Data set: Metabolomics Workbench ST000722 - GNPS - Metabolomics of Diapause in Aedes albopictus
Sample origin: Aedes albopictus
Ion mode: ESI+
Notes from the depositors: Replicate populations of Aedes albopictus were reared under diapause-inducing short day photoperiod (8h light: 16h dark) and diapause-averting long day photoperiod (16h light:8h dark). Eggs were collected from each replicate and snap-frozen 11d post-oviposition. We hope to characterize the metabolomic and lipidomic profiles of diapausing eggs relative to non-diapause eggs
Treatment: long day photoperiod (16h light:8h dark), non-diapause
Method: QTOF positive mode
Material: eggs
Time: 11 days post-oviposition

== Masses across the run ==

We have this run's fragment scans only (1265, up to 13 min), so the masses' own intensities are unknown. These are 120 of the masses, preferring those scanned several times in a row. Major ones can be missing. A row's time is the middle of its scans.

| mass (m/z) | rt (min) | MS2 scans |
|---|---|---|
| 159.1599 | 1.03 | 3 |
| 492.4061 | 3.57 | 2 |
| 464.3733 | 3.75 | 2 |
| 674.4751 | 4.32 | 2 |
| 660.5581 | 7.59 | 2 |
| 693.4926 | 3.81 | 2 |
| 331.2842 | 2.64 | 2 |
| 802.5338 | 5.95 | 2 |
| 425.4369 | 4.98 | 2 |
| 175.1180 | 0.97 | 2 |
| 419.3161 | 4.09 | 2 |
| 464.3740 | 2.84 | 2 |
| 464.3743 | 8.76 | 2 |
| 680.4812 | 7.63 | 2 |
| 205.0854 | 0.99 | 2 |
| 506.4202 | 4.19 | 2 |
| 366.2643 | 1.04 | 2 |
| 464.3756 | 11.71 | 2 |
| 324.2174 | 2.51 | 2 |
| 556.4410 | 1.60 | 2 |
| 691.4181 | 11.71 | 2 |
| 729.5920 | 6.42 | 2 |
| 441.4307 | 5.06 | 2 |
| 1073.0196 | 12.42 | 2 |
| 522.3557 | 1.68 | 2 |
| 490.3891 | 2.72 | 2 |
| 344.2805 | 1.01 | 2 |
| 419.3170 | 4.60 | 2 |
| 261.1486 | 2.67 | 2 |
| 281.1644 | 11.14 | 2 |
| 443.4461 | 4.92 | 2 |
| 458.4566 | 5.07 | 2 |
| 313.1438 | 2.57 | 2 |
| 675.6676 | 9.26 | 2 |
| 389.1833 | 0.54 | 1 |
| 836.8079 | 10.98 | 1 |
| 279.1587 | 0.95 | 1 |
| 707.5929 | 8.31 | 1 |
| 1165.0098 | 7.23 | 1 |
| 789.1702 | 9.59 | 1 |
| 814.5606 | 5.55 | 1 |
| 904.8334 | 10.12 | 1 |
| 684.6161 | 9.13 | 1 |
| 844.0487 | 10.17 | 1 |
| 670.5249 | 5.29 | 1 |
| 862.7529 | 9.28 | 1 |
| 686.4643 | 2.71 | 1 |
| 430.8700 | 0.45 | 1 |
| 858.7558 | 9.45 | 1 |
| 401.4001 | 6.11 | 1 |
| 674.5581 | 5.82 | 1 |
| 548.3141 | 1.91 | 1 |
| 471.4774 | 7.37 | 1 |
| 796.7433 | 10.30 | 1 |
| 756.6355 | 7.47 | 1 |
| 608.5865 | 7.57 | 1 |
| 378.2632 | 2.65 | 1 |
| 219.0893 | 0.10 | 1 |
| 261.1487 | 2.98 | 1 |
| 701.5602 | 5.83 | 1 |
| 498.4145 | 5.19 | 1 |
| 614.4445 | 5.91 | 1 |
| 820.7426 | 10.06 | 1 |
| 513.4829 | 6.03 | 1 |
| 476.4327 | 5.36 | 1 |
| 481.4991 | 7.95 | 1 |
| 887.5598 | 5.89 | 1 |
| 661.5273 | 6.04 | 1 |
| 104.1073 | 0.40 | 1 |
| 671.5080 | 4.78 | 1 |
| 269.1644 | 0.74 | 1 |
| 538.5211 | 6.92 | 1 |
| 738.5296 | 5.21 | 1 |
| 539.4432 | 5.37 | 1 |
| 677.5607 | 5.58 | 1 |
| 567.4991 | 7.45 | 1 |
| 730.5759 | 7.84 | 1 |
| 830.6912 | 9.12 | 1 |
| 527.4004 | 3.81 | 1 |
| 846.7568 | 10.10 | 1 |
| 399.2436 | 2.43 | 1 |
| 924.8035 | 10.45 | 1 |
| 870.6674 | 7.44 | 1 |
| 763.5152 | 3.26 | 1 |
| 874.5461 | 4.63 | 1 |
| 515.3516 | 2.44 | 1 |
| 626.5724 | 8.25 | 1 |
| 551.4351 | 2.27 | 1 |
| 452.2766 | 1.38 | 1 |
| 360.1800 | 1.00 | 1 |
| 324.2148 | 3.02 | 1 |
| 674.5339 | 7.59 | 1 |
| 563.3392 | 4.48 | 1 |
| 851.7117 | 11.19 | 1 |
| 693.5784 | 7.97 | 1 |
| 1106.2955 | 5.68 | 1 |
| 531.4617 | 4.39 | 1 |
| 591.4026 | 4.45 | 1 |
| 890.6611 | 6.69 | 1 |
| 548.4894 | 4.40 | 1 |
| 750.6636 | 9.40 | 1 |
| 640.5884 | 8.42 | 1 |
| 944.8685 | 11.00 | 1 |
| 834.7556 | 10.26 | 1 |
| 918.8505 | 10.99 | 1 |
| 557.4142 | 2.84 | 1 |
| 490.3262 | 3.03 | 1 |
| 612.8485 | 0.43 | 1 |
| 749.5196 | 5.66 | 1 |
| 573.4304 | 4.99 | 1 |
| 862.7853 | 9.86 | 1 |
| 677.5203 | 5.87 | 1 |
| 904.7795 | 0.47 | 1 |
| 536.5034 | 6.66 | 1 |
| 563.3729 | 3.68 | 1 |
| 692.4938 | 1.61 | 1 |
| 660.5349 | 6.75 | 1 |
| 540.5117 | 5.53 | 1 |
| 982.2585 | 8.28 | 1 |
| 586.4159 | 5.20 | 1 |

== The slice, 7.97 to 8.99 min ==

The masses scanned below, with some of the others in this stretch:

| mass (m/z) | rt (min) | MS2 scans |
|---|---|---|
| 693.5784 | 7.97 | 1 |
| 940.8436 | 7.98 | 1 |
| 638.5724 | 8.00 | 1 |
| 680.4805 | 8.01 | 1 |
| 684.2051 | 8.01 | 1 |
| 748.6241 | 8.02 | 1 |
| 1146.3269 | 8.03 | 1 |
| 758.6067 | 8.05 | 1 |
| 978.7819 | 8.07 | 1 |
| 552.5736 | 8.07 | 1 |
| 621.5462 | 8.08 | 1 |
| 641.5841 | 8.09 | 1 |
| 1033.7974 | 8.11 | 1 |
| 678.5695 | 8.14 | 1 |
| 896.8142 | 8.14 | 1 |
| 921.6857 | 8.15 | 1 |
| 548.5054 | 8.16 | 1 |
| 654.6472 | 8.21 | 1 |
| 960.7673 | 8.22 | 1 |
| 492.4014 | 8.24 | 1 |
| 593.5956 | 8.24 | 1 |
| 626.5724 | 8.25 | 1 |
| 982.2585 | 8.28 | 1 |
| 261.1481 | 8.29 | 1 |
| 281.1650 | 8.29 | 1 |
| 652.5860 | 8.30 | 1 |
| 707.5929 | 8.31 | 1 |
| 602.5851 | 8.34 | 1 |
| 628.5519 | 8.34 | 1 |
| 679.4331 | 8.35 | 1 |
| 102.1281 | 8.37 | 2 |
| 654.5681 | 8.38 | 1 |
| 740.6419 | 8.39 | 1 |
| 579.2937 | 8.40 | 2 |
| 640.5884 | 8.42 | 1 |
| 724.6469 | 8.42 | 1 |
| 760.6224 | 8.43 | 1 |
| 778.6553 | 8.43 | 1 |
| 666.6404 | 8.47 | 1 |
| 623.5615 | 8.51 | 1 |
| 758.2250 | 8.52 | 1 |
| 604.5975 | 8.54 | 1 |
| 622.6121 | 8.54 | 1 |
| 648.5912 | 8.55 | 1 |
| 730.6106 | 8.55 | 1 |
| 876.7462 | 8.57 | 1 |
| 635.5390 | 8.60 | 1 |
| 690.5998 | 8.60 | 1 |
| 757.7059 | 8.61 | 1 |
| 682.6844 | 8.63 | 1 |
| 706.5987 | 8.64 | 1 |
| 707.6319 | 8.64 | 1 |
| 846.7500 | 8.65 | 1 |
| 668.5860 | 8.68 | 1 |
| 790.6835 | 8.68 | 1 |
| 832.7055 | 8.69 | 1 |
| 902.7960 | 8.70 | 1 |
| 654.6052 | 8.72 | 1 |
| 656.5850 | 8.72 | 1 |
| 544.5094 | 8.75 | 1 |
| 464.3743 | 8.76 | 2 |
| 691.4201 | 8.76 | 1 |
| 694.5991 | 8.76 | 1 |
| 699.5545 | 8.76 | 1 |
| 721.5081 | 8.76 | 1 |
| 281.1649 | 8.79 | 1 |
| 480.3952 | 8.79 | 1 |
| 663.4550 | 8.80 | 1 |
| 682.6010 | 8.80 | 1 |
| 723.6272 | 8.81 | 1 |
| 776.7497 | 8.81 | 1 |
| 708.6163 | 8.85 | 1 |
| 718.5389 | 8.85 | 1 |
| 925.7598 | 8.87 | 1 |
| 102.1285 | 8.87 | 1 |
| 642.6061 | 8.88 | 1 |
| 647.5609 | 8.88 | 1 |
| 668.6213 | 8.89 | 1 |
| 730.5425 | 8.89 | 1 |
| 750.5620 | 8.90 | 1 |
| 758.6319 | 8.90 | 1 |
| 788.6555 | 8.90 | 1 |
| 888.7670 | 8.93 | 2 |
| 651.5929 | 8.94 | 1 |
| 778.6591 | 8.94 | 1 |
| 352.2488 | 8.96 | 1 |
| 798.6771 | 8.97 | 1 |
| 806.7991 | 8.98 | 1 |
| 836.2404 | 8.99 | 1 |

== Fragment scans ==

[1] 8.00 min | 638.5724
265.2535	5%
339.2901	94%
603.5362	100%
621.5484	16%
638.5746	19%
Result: [M+NH4]+ of DG 18:1_18:1, C39H72O5 (rule-based lipid annotation). Double-bond positions are not determined.
Peak assignments:
  638.5746 C39H76NO5+ precursor
  621.5484 C39H73O5+
  603.5362 C39H71O4+
  339.2901 C21H39O3+
  265.2535 C18H33O+

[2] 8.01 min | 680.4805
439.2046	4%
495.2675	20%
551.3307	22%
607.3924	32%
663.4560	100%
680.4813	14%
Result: Likely Tris(2,4-di-tert-butylphenyl)phosphate, CC(C)(C)c1ccc(OP(=O)(Oc2ccc(C(C)(C)C)cc2C(C)(C)C)Oc2ccc(C(C)(C)C)cc2C(C)(C)C)c(C(C)(C)C)c1 (C42H63O4P, [M+NH4]+). Class: Organic phosphoric acids and derivatives.
Peak assignments:
  680.4813 C42H67NO4P+ precursor
  663.4560 C42H64O4P+
  607.3924 C38H56O4P+
  551.3307 C34H48O4P+
  495.2675 C30H40O4P+
  439.2046 C26H32O4P+
Possible structures for C42H63O4P [M+NH4]+ (probability):
  Tris(2,4-di-tert-butylphenyl)phosphate, CC(C)(C)c1ccc(OP(=O)(Oc2ccc(C(C)(C)C)cc2C(C)(C)C)Oc2ccc(C(C)(C)C)cc2C(C)(C)C)c(C(C)(C)C)c1, p=73%
  tris(3,5-ditert-butylphenyl) phosphate, CC(C)(C)c1cc(OP(=O)(Oc2cc(C(C)(C)C)cc(C(C)(C)C)c2)Oc2cc(C(C)(C)C)cc(C(C)(C)C)c2)cc(C(C)(C)C)c1, p=4%
  something else, p=23%

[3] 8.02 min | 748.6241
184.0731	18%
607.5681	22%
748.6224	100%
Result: Lipid: PC O-34:0 (C42H86NO7P, [M+H]+).
Peak assignments:
  748.6224 C42H87NO7P+ precursor
  607.5681 C39H75O4+
  184.0731 C5H15NO4P+

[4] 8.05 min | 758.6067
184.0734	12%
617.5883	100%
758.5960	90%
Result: The ion is C43H85NO7P+.
Peak assignments:
  758.5960 C43H85NO7P+ precursor
  617.5883 C41H77O3+
  184.0734 C5H15NO4P+

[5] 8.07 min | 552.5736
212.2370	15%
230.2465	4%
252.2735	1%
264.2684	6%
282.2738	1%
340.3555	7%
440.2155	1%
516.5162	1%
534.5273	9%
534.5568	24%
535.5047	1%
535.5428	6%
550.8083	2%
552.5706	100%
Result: Likely formula C36H73NO2 ([M+H]+, ion C36H74NO2+).
Peak assignments:
  552.5706 C36H74NO2+ precursor
  535.5428 C36H71O2+
  534.5568 C36H72NO+
  340.3555 C22H46NO+
  264.2684 C18H34N+
  230.2465 C14H32NO+
  212.2370 C14H30N+
Possible structures for C36H73NO2 [M+H]+ (probability):
  CCCCCCCCCCCCCCCCCCCCCC(=O)NC(CO)CCCCCCCCCCCC (in silico), p=11%
  CCCCCCCCCCCCCCCCCCCCCC(=O)NC(C)C(O)CCCCCCCCCCC (in silico), p=6%
  something else, p=83%

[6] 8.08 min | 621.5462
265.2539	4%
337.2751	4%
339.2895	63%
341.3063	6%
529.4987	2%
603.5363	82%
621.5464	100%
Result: Appears at about the same time as scan 1, and together they fit one molecule, C39H72O5, as [M+NH4]+ there and [M+H]+ here. That would make the ion C39H73O5+.
Peak assignments:
  621.5464 C39H73O5+ precursor
  603.5363 C39H71O4+
  341.3063 C21H41O3+
  339.2895 C21H39O3+
  337.2751 C21H37O3+
  265.2539 C18H33O+

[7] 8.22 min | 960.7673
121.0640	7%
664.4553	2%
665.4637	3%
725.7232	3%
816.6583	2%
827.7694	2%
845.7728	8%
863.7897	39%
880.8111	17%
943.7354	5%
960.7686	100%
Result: Neutral losses: NH3 to 943.7354, SO3 to 880.8111. No formula scored well. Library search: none.

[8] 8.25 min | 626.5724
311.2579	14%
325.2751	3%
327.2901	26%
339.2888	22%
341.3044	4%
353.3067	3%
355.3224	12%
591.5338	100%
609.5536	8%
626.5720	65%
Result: Lipid: DG 35:1 (C38H72O5, [M+NH4]+). Sum composition; the individual chains are not resolved.
Peak assignments:
  626.5720 C38H76NO5+ precursor
  591.5338 C38H71O4+
  355.3224 C22H43O3+
  341.3044 C21H41O3+
  339.2888 C21H39O3+
  327.2901 C20H39O3+
  311.2579 C19H35O3+

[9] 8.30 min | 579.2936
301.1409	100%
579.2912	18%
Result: Tentative composition C32H44NaO8+. A better scan would help confirm this.

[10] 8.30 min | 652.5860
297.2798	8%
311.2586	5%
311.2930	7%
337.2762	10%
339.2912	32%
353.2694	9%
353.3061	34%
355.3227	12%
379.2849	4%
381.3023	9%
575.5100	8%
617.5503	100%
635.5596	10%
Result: The ion is C40H78NO5+. Class: Glycerolipids.
Peak assignments:
  635.5596 C40H75O5+
  617.5503 C40H73O4+
  381.3023 C23H41O4+
  353.3061 C22H41O3+
  353.2694 C21H37O4+
  337.2762 C24H35N+•
  311.2930 C20H39O2+
  311.2586 C19H35O3+
  297.2798 C19H37O2+

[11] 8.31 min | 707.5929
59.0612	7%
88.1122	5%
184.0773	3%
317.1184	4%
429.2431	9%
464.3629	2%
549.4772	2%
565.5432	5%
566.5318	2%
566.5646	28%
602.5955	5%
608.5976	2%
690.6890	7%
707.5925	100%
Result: Tentative composition C42H79N2O6+. This ion alone may not settle the call.
Peak assignments:
  707.5925 C42H79N2O6+ precursor
  608.5976 C39H78NO3+
  566.5646 C40H72N+
  566.5318 C39H68NO+
  565.5432 C39H69N2+
  88.1122 C5H14N+
  59.0612 C2H7N2+

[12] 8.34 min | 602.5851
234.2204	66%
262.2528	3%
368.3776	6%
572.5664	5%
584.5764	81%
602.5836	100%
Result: Tentative composition C40H76NO2+.
Peak assignments:
  602.5836 C40H76NO2+ precursor
  584.5764 C40H74NO+
  234.2204 C16H28N+

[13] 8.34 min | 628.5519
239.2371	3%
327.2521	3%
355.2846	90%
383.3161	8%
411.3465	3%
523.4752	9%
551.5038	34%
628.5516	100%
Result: Likely formula C37H70O6 ([M+NH4]+, ion C37H74NO6+). Class: Glycerolipids.
Peak assignments:
  628.5516 C37H74NO6+ precursor
  551.5038 C35H67O4+
  383.3161 C23H43O4+
  355.2846 C21H39O4+

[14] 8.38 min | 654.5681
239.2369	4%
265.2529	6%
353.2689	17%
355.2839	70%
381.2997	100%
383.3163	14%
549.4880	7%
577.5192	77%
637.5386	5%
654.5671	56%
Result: Likely formula C39H72O6 ([M+NH4]+, ion C39H76NO6+).
Peak assignments:
  654.5671 C39H76NO6+ precursor
  637.5386 C39H73O6+
  577.5192 C37H69O4+
  549.4880 C35H65O4+
  383.3163 C23H43O4+
  381.2997 C23H41O4+
  355.2839 C21H39O4+
  353.2689 C21H37O4+
  265.2529 C18H33O+

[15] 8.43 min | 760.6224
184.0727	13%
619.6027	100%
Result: The ion is C43H87NO7P+. Class: Glycerophospholipids.
Peak assignments:
  619.6027 C41H79O3+
  184.0727 C5H15NO4P+

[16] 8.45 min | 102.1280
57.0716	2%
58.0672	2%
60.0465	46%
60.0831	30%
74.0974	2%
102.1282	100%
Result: Tentative composition C6H16N+.

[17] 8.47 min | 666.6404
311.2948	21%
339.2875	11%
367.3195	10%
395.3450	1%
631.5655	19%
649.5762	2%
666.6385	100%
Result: The ion is C42H84NO4+.
Peak assignments:
  666.6385 C42H84NO4+ precursor
  367.3195 C23H43O3+
  339.2875 C21H39O3+
  311.2948 C20H39O2+

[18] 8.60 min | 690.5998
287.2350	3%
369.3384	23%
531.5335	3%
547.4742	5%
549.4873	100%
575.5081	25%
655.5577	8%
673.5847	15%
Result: The ion is C43H80NO5+. Class: Glycerolipids.
Peak assignments:
  575.5081 C40H65NO+•
  549.4873 C35H65O4+
  547.4742 C35H63O4+

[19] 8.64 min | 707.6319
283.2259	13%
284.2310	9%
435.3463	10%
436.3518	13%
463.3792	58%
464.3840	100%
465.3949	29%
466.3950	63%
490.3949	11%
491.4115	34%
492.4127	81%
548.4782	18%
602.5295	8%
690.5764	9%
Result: Tentative composition C43H83N2O5+. This ion alone may not settle the call.
Peak assignments:
  548.4782 C35H64O4+•
  491.4115 C31H55O4+
  465.3949 C29H53O4+
  464.3840 C29H52O4+•
  463.3792 C29H51O4+
  436.3518 C27H48O4+•
  435.3463 C27H47O4+
  283.2259 C17H31O3+

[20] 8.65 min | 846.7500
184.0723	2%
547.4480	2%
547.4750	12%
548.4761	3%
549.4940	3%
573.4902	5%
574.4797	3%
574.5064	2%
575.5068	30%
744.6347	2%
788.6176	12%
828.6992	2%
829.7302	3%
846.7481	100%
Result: Likely formula C53H96O6 ([M+NH4]+, ion C53H100NO6+). Class: Glycerolipids.
Peak assignments:
  846.7481 C53H100NO6+ precursor
  829.7302 C53H97O6+
  575.5068 C37H67O4+
  574.5064 C33H68NO6+
  574.4797 C36H64NO4+
  573.4902 C37H65O4+
  547.4750 C35H63O4+

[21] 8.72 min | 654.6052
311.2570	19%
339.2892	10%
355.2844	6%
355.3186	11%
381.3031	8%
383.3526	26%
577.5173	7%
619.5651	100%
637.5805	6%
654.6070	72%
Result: [M+NH4]+ of DG 37:1, C40H76O5 (rule-based lipid annotation).
Peak assignments:
  654.6070 C40H80NO5+ precursor
  637.5805 C40H77O5+
  619.5651 C40H75O4+
  577.5173 C37H69O4+
  383.3526 C24H47O3+
  355.3186 C22H43O3+
  355.2844 C21H39O4+
  339.2892 C21H39O3+
  311.2570 C19H35O3+

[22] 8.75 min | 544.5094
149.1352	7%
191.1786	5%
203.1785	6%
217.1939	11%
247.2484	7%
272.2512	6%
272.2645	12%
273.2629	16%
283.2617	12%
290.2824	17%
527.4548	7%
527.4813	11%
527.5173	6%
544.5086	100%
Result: Tentative composition C36H66NO2+.

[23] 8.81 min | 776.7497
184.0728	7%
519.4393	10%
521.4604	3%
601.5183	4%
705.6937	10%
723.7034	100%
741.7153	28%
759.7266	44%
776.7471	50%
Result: Likely formula C50H94O4 ([M+NH4]+, ion C50H98NO4+).
Peak assignments:
  776.7471 C50H98NO4+ precursor
  759.7266 C50H95O4+
  741.7153 C50H93O3+
  723.7034 C50H91O2+
  705.6937 C50H89O+
Possible structures for C50H94O4 [M+NH4]+ (probability):
  32-[(9Z,12Z)-octadeca-9,12-dienoyl]oxydotriacontanoic acid, CCCCCC=CCC=CCCCCCCCC(=O)OCCCCCCCCCCCCCCCCCCCCCCCCCCCCCCCC(=O)O, p=18%
  something else, p=82%

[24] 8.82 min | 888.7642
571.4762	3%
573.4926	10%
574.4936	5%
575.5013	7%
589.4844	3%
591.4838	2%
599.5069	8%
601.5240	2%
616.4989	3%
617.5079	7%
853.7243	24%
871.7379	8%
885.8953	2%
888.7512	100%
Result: The ion is C55H102NO7+. Class: Glycerolipids.
Peak assignments:
  871.7379 C55H99O7+
  853.7243 C55H97O6+
  599.5069 C39H67O4+
  591.4838 C36H65NO5+•
  589.4844 C37H65O5+
  575.5013 C37H67O4+
  574.4936 C37H66O4+•

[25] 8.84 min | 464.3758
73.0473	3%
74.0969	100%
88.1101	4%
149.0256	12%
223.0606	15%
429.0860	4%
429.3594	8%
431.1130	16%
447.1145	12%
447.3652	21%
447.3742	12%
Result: Low-mass fragments fit 74.0969 C4H12N+. Candidate ion formulas, none certain: C28H50NO4+, score 0.11. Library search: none.

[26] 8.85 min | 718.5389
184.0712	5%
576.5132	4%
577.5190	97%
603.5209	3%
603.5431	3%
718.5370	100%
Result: Lipid: PE 34:1 (C39H76NO8P, [M+H]+).
Peak assignments:
  718.5370 C39H77NO8P+ precursor
  577.5190 C37H69O4+

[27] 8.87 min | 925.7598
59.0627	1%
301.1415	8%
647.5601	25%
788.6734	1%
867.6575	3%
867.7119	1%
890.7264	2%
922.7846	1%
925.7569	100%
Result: Tentative composition C57H101N2O7+. This ion alone may not settle the call.
Peak assignments:
  925.7569 C57H101N2O7+ precursor
  890.7264 C57H96NO6+
  788.6734 C49H90NO6+
  301.1415 C18H21O4+

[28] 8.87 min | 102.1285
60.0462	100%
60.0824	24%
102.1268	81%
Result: Tentative composition C6H16N+.

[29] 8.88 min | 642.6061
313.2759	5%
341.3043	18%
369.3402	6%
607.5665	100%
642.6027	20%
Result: Likely formula C39H76O5 ([M+NH4]+, ion C39H80NO5+). Class: Glycerolipids.
Peak assignments:
  642.6027 C39H80NO5+ precursor
  607.5665 C39H75O4+
  341.3043 C21H41O3+

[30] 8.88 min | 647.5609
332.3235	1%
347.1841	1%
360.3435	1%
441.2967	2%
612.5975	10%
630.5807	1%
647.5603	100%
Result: Appears at about the same time as scan 29, and the two masses fit one molecule, C39H76O5, as [M+NH4]+ there and [M+Na]+ here. So this ion is probably C39H76NaO5+.

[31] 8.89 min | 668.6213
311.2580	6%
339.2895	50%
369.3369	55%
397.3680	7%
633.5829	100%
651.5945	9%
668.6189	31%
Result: The fragments point to diacylglycerol: DG 18:1_20:0, C41H78O5, [M+NH4]+.
Peak assignments:
  668.6189 C41H82NO5+ precursor
  651.5945 C41H79O5+
  633.5829 C41H77O4+
  397.3680 C25H49O3+
  369.3369 C23H45O3+
  339.2895 C21H39O3+
  311.2580 C19H35O3+

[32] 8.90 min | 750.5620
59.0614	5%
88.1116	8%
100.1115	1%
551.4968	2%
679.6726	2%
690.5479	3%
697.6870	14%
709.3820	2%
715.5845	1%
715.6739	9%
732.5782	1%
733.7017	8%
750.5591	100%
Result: Low-mass fragments fit 100.1115 C6H14N+, 88.1116 C5H14N+, 59.0614 C2H7N2+. No formula scored well. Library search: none.

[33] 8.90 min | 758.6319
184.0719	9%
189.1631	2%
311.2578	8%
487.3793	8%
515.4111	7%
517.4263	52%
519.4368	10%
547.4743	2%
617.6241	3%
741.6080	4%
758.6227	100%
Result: Level 3: TG 44:5 | C47H80O6 | [M+NH4]+.
Peak assignments:
  758.6227 C47H84NO6+ precursor
  617.6241 C42H81O2+
  519.4368 C33H59O4+
  517.4263 C33H57O4+
  515.4111 C33H55O4+
  487.3793 C31H51O4+
  311.2578 C19H35O3+

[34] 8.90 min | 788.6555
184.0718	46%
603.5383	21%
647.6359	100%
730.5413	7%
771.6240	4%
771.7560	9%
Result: The ion is C45H91NO7P+. Class: Glycerophospholipids.
Peak assignments:
  647.6359 C43H83O3+
  184.0718 C5H15NO4P+

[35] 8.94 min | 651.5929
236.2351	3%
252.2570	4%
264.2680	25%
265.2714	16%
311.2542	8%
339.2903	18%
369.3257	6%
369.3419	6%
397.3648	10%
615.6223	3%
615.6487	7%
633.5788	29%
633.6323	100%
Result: Elutes with scan 31, and the two masses fit one molecule, C41H78O5, as [M+NH4]+ there and [M+H]+ here. The ion is then C41H79O5+.

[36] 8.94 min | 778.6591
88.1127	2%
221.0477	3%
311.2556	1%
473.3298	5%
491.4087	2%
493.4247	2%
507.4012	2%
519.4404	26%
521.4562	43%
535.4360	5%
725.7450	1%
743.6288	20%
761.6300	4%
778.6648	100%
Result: Neutral losses: NH3 to 761.6300. Low-mass fragments fit 88.1127 C5H14N+. No formula scored well. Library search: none.

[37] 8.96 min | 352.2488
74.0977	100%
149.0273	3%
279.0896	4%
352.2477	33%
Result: The ion is C20H34NO4+. A better scan would help confirm this.

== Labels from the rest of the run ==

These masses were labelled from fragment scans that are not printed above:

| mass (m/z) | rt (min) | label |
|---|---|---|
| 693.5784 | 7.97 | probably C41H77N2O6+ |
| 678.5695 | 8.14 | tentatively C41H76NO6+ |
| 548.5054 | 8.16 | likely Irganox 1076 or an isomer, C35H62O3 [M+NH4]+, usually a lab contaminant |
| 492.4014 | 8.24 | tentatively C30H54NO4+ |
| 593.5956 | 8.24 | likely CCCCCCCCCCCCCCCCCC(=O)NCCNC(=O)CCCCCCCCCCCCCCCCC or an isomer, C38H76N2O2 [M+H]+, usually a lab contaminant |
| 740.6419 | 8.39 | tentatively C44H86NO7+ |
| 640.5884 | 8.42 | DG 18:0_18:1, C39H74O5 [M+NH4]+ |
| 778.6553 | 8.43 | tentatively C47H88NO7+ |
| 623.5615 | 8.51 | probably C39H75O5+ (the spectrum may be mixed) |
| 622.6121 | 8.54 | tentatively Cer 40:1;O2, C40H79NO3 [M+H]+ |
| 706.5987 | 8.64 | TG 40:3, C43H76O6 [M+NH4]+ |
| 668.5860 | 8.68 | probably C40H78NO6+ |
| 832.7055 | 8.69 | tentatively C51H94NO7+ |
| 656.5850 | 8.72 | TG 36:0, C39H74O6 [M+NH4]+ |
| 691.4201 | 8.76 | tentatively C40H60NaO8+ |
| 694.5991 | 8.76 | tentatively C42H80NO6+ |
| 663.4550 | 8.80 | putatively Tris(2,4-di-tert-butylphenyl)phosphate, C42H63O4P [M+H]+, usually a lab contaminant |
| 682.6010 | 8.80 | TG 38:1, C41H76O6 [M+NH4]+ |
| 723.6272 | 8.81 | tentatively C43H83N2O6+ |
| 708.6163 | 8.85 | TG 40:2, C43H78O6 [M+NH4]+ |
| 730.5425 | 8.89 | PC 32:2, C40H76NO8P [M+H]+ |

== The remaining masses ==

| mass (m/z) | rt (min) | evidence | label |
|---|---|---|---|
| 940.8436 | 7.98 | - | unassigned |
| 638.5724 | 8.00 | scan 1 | DG 18:1_18:1, C39H72O5 [M+NH4]+ |
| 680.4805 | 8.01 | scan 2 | likely Tris(2,4-di-tert-butylphenyl)phosphate, C42H63O4P [M+NH4]+, usually a lab contaminant |
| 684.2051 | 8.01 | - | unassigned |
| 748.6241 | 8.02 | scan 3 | PC O-34:0, C42H86NO7P [M+H]+ |
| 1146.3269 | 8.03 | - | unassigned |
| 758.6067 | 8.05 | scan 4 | C43H85NO7P+ |
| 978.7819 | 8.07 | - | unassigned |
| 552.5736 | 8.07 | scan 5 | probably C36H73NO2 [M+H]+ |
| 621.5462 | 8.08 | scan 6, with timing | probably [M+H]+ of the molecule that gives 638.5724 (DG 18:1_18:1) |
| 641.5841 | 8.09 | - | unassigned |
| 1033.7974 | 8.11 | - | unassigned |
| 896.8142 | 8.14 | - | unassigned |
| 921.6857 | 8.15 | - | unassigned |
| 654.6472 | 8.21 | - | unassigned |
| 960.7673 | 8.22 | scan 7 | unassigned |
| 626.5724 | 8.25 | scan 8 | DG 35:1, C38H72O5 [M+NH4]+ |
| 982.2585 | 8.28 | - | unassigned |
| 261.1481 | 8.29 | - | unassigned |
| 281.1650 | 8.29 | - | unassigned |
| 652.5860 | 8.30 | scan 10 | C40H78NO5+ |
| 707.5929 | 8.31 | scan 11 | tentatively C42H79N2O6+ |
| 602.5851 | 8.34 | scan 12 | tentatively C40H76NO2+ |
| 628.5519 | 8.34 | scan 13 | probably C37H70O6 [M+NH4]+ |
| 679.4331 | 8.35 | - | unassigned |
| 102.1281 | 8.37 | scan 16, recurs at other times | tentatively C6H16N+ (perhaps background, or a peak's tail) |
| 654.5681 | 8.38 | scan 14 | probably C39H72O6 [M+NH4]+ |
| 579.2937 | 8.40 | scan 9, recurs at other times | tentatively C32H44NaO8+ (perhaps background, or a peak's tail) |
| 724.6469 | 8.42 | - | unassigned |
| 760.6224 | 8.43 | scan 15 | C43H87NO7P+ |
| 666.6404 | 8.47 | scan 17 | C42H84NO4+ |
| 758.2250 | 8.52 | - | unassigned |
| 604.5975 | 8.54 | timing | probably [M+H-H2O]+ of the molecule that gives 622.6121 (tentatively Cer 40:1;O2) |
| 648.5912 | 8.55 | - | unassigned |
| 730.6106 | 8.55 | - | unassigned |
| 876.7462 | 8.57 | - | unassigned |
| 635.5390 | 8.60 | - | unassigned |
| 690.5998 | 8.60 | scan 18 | C43H80NO5+ |
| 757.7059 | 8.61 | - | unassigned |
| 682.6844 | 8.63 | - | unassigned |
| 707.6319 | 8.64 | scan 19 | tentatively C43H83N2O5+ |
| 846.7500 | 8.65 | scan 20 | probably C53H96O6 [M+NH4]+ |
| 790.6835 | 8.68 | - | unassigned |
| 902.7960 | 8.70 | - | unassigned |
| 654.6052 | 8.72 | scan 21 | DG 37:1, C40H76O5 [M+NH4]+ |
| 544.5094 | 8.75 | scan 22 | tentatively C36H66NO2+ |
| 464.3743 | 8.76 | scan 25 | unassigned |
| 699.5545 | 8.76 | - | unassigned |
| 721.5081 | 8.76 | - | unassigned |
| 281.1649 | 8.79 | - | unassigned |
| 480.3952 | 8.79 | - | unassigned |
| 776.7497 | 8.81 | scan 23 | probably C50H94O4 [M+NH4]+ |
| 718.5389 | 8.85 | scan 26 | PE 34:1, C39H76NO8P [M+H]+ |
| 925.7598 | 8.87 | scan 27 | tentatively C57H101N2O7+ |
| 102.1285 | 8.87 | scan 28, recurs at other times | tentatively C6H16N+ (perhaps background, or a peak's tail) |
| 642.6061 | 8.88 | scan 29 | probably C39H76O5 [M+NH4]+ |
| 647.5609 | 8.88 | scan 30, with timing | probably [M+Na]+ of the molecule that gives 642.6061 (C39H76O5) |
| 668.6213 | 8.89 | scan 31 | DG 18:1_20:0, C41H78O5 [M+NH4]+ |
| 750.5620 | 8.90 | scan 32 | unassigned |
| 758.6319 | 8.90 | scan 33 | TG 44:5, C47H80O6 [M+NH4]+ |
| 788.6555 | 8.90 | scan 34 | C45H91NO7P+ |
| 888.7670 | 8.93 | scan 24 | C55H102NO7+ |
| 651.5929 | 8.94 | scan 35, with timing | probably [M+H]+ of the molecule that gives 668.6213 (DG 18:1_20:0) |
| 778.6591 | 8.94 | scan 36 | unassigned |
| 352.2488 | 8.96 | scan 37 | probably C20H34NO4+ |
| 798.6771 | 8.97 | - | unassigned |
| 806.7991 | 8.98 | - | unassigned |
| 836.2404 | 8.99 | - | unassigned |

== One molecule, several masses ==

- At 8.00 min, 2 masses probably come from one molecule, DG 18:1_18:1 (C39H72O5): 638.5724 [M+NH4]+ and 621.5462 [M+H]+.
- At 8.54 min, 2 masses probably come from one molecule, tentatively Cer 40:1;O2 (C40H79NO3): 622.6121 [M+H]+ and 604.5975 [M+H-H2O]+.
- At 8.88 min, 2 masses probably come from one molecule, C39H76O5: 642.6061 [M+NH4]+ and 647.5609 [M+Na]+.
- At 8.89 min, 2 masses probably come from one molecule, DG 18:1_20:0 (C41H78O5): 668.6213 [M+NH4]+ and 651.5929 [M+H]+.